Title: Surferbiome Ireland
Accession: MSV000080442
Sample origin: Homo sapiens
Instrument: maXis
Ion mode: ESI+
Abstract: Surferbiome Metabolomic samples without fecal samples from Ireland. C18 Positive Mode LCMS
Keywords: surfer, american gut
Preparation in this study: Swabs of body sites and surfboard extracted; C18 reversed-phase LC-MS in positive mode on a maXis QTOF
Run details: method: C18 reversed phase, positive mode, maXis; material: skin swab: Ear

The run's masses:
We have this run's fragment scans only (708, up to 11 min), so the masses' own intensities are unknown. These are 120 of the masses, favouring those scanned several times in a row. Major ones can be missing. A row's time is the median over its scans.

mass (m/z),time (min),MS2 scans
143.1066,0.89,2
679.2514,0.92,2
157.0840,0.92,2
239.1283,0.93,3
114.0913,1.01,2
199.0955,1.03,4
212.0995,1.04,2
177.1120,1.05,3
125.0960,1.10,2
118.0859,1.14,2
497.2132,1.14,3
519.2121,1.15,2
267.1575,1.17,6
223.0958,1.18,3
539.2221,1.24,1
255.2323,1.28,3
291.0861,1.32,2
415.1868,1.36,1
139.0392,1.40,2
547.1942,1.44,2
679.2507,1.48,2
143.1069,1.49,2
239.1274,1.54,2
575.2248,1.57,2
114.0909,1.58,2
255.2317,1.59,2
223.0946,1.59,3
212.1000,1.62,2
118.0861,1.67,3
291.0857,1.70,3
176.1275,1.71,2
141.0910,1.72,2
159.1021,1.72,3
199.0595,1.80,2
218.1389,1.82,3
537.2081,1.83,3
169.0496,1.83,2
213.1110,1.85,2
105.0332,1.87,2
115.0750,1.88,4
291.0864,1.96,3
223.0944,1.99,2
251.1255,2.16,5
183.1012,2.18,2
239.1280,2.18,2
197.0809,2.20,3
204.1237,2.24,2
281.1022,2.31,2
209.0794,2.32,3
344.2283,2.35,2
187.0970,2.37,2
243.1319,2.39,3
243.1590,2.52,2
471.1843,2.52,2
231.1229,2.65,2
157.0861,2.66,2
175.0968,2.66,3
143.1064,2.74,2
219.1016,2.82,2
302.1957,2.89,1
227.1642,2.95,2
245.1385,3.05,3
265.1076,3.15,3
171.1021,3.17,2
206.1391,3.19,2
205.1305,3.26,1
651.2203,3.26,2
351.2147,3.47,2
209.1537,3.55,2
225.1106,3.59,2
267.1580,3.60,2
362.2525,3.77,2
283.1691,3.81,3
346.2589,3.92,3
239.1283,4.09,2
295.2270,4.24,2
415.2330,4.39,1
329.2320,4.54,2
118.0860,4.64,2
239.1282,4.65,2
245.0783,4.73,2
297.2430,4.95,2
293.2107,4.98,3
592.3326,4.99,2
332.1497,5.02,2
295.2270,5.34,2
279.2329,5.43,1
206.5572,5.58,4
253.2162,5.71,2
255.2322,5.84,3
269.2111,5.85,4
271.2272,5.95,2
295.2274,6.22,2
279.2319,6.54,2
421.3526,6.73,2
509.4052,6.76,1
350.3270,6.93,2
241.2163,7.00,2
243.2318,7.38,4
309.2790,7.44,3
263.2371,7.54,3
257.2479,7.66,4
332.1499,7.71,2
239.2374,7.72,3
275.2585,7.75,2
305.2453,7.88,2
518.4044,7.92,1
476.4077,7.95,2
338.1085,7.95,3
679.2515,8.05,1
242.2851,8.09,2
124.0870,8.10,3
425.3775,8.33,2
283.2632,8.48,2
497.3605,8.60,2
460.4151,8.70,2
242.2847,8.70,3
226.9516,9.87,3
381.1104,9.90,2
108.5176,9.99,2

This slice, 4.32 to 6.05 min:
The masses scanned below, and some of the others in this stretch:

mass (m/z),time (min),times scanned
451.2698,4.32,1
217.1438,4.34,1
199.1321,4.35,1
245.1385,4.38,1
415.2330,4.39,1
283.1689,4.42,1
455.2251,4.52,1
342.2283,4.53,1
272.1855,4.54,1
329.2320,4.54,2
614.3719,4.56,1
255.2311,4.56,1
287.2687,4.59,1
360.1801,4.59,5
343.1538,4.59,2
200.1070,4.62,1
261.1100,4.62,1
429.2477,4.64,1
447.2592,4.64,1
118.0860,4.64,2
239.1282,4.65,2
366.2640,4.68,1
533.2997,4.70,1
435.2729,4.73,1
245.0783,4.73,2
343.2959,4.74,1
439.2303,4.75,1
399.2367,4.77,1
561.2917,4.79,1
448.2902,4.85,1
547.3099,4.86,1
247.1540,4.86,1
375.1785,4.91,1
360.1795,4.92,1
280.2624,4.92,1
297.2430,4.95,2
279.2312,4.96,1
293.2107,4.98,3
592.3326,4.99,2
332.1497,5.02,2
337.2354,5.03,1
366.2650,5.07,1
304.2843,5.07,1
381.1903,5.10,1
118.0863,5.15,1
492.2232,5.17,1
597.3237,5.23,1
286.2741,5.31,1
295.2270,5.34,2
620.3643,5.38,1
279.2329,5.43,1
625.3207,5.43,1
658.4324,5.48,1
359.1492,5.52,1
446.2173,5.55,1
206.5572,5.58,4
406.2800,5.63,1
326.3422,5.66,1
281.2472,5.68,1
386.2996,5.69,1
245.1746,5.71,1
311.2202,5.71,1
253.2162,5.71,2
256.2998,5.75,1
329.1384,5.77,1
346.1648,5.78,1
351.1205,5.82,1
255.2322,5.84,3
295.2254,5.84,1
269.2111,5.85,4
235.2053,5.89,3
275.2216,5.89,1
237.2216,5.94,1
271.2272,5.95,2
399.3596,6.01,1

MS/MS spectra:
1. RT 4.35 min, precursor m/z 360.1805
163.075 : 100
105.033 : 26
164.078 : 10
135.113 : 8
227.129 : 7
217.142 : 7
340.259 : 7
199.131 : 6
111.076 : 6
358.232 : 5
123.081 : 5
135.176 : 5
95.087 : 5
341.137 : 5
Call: Ion formula probably C20H26NO5+.

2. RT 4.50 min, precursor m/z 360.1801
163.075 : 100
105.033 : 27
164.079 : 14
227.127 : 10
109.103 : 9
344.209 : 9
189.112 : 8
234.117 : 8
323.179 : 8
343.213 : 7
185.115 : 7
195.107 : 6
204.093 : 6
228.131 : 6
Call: Ion formula probably C20H26NO5+.

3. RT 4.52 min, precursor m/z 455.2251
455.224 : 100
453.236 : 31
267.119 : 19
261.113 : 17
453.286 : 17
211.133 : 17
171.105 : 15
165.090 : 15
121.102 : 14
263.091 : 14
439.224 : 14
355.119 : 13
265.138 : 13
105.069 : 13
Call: Ion formula probably C21H36NaO9+. This ion alone may not settle the call.

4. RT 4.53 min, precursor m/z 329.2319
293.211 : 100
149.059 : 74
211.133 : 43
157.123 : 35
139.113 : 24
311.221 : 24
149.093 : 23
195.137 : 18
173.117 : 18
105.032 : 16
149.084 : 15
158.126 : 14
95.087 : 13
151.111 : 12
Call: Ion formula C18H33O5+; adduct and structure open.

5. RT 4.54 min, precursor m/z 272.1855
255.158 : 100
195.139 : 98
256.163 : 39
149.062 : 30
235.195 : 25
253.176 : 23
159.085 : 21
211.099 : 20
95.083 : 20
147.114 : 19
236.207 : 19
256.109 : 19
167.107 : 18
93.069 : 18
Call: Mass differences fit NH3 to 255.158. Ion formula probably C14H26NO4+. Some main peaks are unassigned, so the spectrum may be mixed.

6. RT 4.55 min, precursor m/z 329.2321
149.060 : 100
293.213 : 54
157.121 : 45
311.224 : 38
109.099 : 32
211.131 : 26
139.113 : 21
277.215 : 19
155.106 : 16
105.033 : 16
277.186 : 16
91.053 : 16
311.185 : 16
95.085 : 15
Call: Ion formula C18H33O5+; adduct and structure open. A better scan would help confirm this.

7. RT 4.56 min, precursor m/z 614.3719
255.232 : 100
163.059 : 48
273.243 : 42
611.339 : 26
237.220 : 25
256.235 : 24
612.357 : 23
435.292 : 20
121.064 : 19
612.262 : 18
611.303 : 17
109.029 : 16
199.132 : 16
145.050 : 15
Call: Small ions: 109.029 C6H5O2+. Formula: undetermined. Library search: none.

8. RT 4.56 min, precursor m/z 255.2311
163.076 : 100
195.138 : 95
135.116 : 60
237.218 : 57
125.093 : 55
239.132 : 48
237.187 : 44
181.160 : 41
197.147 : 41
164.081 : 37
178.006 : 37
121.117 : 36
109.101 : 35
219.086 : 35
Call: Ion formula C16H31O2+; adduct and structure open. A better scan would help confirm this. Some main peaks are unassigned, so the spectrum may be mixed.

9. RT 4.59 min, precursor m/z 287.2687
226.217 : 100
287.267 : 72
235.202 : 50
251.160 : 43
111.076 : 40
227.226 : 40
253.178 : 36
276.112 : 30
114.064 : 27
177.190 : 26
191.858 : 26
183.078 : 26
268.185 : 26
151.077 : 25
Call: Formula: undetermined. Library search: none.

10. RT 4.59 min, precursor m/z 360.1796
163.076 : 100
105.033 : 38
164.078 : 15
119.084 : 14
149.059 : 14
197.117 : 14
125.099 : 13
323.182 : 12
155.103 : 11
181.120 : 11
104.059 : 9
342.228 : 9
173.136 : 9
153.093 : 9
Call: Ion formula C20H26NO5+; adduct and structure open. A better scan would help confirm this.

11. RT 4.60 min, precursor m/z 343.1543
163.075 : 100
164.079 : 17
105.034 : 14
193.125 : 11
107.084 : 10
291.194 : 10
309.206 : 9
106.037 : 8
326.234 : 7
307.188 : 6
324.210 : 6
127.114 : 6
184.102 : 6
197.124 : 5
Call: Likely Di(propylene glycol) dibenzoate, CC(COCC(C)OC(=O)c1ccccc1)OC(=O)c1ccccc1 or a close isomer (C20H22O5, [M+H]+).
Possible structures for C20H22O5 [M+H]+ (probability): Di(propylene glycol) dibenzoate, CC(COCC(C)OC(=O)c1ccccc1)OC(=O)c1ccccc1 (0.43) | 2-(2-benzoyloxypropoxy)propyl benzoate, CC(COC(=O)c1ccccc1)OCC(C)OC(=O)c1ccccc1 (0.03) | other (0.54)

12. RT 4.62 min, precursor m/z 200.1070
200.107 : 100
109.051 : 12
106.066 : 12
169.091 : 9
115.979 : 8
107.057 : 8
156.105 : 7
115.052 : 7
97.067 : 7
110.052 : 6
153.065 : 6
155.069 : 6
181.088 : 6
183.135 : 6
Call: Likely formula C13H13NO ([M+H]+, ion C13H14NO+).

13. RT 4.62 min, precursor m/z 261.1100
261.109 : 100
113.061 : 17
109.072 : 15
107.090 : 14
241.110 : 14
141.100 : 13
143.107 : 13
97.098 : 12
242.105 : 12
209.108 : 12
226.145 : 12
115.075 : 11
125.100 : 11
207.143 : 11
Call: Ion formula probably C13H18NaO4+. This ion alone may not settle the call. Some main peaks are unassigned, so the spectrum may be mixed.

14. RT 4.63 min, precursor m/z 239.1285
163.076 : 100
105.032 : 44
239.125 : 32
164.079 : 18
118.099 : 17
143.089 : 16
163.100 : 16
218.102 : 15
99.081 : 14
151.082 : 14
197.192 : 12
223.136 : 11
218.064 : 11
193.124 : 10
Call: Likely formula C13H18O4 ([M+H]+, ion C13H19O4+).

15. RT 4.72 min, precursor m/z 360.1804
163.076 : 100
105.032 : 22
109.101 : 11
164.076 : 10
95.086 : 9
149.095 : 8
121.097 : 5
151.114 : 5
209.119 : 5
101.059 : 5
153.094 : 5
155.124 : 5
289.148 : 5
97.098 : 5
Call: Ion formula probably C20H26NO5+.

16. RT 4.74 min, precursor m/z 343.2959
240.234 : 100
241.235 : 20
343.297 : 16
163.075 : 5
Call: Ion formula C19H39N2O3+; adduct and structure open. Class: Carboxylic acids and derivatives.

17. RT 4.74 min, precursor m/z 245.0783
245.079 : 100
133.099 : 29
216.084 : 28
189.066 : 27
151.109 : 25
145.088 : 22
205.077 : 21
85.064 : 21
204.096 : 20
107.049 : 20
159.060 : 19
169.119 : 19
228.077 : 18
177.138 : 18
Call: Ion formula probably C12H14NaO4+. A better scan would help confirm this. Some main peaks are unassigned, so the spectrum may be mixed.

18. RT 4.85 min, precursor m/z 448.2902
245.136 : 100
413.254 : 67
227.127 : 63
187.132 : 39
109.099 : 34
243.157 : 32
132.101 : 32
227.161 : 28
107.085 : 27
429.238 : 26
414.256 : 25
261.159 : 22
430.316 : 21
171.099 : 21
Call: Mass differences fit H2O + NH3 to 413.254. Ion formula probably C22H42NO8+. This spectrum alone may not be enough to confirm it.

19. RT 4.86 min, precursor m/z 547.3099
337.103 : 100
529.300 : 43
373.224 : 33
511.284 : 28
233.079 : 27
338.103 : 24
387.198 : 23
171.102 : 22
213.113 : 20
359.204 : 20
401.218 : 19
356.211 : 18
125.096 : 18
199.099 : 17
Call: Mass differences fit H2O to 529.300. Small ions: 171.102 C9H15O3+, 125.096 C8H13O+. Formula: undetermined. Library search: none.

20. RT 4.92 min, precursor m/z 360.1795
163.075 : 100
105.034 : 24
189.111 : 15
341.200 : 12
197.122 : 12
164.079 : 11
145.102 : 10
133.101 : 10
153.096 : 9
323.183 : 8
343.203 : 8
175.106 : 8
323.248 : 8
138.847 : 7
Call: Ion formula probably C20H26NO5+. A better scan would help confirm this.

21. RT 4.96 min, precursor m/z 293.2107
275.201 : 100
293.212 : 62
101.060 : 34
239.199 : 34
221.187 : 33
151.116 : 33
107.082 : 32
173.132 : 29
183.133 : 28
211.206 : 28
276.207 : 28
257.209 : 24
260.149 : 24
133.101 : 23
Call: Ion formula probably C18H29O3+. Some main peaks are unassigned, so the spectrum may be mixed.

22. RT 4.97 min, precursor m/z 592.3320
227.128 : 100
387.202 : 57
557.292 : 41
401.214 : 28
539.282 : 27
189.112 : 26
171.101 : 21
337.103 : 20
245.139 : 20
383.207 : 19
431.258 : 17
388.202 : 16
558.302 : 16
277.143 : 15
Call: Mass differences fit H2O + NH3 to 557.292. Ion formula probably C28H50NO12+.

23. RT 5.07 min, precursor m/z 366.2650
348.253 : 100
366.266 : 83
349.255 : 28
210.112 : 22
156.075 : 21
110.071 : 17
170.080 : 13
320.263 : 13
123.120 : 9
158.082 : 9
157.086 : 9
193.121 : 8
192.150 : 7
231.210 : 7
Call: Ion formula C21H36NO4+; adduct and structure open.

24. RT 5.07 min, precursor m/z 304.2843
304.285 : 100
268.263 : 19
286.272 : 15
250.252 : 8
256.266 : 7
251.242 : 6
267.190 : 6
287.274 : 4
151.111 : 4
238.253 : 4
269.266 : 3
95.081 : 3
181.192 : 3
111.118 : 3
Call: Mass differences fit H2O to 286.272, 2 H2O to 268.263, 3 H2O to 250.252. Ion formula probably C17H38NO3+.

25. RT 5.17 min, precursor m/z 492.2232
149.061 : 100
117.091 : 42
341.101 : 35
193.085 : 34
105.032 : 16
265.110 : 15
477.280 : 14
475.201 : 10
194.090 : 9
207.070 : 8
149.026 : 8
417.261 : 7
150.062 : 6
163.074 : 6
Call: Likely formula C25H30O9 ([M+NH4]+, ion C25H34NO9+). A better scan would help confirm this.

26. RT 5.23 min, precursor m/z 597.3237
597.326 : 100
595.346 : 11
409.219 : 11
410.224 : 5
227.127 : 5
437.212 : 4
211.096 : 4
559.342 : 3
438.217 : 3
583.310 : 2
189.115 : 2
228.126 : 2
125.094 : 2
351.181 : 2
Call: Ion formula probably C29H50NaO11+. This ion alone may not settle the call.

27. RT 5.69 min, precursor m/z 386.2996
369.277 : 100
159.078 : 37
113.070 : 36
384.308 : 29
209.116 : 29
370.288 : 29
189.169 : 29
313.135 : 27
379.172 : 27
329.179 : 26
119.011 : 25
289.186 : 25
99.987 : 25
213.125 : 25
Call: Small ions: 113.070 C5H9N2O+. Formula: undetermined. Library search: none.

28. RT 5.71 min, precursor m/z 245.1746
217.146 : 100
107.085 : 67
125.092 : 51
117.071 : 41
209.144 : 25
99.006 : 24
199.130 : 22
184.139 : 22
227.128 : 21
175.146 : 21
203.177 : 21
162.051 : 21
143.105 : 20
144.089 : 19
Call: Ion formula probably C13H25O4+. Some main peaks are unassigned, so the spectrum may be mixed.

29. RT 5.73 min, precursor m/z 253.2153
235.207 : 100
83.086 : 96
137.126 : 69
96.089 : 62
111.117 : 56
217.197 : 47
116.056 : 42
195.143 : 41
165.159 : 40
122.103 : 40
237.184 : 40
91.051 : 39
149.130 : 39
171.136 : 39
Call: Ion formula probably C16H29O2+. A better scan would help confirm this. Some main peaks are unassigned, so the spectrum may be mixed.

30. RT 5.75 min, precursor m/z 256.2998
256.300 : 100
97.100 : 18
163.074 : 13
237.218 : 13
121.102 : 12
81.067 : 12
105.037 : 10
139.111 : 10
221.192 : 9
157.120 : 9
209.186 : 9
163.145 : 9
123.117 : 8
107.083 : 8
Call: Formula: undetermined. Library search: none.

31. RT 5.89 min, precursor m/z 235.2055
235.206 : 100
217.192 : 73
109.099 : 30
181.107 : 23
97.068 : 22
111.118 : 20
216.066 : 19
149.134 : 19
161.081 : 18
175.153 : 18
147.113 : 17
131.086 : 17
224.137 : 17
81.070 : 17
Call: Ion formula C16H27O+; adduct and structure open. Some main peaks are unassigned, so the spectrum may be mixed.

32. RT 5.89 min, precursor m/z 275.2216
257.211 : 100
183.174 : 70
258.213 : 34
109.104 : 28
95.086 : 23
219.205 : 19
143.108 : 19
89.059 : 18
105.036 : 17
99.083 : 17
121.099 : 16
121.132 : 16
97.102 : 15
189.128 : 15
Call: Mass differences fit H2O to 257.211. Tentatively the lipid MG 12:0 (C15H30O4, [M+H]+). Some main peaks are unassigned, so the spectrum may be mixed.

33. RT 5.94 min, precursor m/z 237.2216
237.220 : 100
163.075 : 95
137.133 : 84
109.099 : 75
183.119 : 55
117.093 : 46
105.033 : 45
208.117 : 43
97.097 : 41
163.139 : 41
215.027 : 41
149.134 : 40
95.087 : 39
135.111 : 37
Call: Likely formula C16H28O ([M+H]+, ion C16H29O+). Some main peaks are unassigned, so the spectrum may be mixed.

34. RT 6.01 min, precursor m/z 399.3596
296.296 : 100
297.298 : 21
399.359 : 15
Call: Likely pendecamaine, CCCCCCCCCCCCCCCC(=O)NCCC[N+](C)(C)CC(=O)[O-] or a close isomer (C23H46N2O3, [M+H]+). Class: Carboxylic acids and derivatives.

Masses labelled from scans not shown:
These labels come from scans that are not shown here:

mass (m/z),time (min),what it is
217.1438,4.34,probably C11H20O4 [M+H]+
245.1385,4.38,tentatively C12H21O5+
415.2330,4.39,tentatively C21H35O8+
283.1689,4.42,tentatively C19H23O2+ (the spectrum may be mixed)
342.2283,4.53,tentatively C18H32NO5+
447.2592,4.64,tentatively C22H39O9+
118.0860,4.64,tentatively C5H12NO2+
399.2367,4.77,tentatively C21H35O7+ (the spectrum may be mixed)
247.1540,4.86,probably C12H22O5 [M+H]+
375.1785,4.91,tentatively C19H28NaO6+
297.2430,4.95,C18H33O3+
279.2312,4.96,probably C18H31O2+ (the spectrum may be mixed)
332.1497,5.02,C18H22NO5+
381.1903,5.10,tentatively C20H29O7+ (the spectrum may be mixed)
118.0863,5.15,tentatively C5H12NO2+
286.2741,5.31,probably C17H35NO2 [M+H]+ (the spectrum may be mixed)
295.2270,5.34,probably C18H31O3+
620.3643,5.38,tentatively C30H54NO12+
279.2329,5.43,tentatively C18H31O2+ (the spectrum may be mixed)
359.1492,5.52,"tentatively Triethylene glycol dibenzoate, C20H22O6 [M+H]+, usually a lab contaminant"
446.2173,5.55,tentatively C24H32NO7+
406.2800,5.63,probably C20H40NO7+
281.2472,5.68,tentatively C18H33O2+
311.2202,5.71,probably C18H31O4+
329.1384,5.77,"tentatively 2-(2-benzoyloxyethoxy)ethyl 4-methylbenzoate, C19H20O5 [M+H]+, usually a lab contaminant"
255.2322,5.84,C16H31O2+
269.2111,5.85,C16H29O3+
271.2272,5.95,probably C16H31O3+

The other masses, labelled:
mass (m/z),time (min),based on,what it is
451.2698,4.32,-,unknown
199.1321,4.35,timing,probably [M+H-H2O]+ of the molecule that gives 217.1438 (C11H20O4)
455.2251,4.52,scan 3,tentatively C21H36NaO9+
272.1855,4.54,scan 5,tentatively C14H26NO4+ (the spectrum may be mixed)
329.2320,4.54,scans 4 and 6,C18H33O5+
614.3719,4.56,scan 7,unknown
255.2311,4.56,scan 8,probably C16H31O2+ (the spectrum may be mixed)
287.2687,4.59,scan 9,unknown
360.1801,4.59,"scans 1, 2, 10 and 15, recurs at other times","tentatively C20H26NO5+ (perhaps background, or a peak's tail)"
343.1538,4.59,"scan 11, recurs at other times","likely Di(propylene glycol) dibenzoate or an isomer, C20H22O5 [M+H]+, usually a lab contaminant (perhaps background, or a peak's tail)"
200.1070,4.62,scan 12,probably C13H13NO [M+H]+
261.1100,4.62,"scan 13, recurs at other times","tentatively C13H18NaO4+ (the spectrum may be mixed) (perhaps background, or a peak's tail)"
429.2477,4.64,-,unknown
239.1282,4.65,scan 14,probably C13H18O4 [M+H]+
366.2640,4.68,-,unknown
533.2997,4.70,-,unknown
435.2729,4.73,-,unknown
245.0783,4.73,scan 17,tentatively C12H14NaO4+ (the spectrum may be mixed)
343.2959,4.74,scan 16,C19H39N2O3+
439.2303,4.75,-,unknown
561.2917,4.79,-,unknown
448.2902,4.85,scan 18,tentatively C22H42NO8+
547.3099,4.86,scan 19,unknown
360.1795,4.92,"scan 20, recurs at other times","tentatively C20H26NO5+ (perhaps background, or a peak's tail)"
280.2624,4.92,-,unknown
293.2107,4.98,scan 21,tentatively C18H29O3+ (the spectrum may be mixed)
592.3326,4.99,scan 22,tentatively C28H50NO12+
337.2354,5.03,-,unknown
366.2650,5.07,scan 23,C21H36NO4+
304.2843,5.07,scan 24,tentatively C17H38NO3+
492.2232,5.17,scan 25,probably C25H30O9 [M+NH4]+
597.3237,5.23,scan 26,tentatively C29H50NaO11+
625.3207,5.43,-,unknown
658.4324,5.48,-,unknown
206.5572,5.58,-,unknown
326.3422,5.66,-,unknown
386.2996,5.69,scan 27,unknown
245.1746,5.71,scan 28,tentatively C13H25O4+ (the spectrum may be mixed)
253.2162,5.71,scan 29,tentatively C16H29O2+ (the spectrum may be mixed)
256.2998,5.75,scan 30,unknown
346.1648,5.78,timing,"probably [M+NH4]+ of the molecule that gives 329.1384 (tentatively 2-(2-benzoyloxyethoxy)ethyl 4-methylbenzoate), usually a lab contaminant"
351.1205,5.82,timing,"probably [M+Na]+ of the molecule that gives 329.1384 (tentatively 2-(2-benzoyloxyethoxy)ethyl 4-methylbenzoate), usually a lab contaminant"
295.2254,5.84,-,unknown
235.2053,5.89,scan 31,probably C16H27O+ (the spectrum may be mixed)
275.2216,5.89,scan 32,"tentatively MG 12:0, C15H30O4 [M+H]+ (the spectrum may be mixed)"
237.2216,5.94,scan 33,probably C16H28O [M+H]+ (the spectrum may be mixed)
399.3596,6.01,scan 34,"likely pendecamaine or an isomer, C23H46N2O3 [M+H]+, usually a lab contaminant"

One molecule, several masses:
- At 4.34 min, 2 masses probably come from one molecule, C11H20O4: 217.1438 [M+H]+ and 199.1321 [M+H-H2O]+.
- At 5.77 min, 3 masses probably come from one molecule, tentatively 2-(2-benzoyloxyethoxy)ethyl 4-methylbenzoate (C19H20O5), usually a lab contaminant: 329.1384 [M+H]+, 351.1205 [M+Na]+ and 346.1648 [M+NH4]+.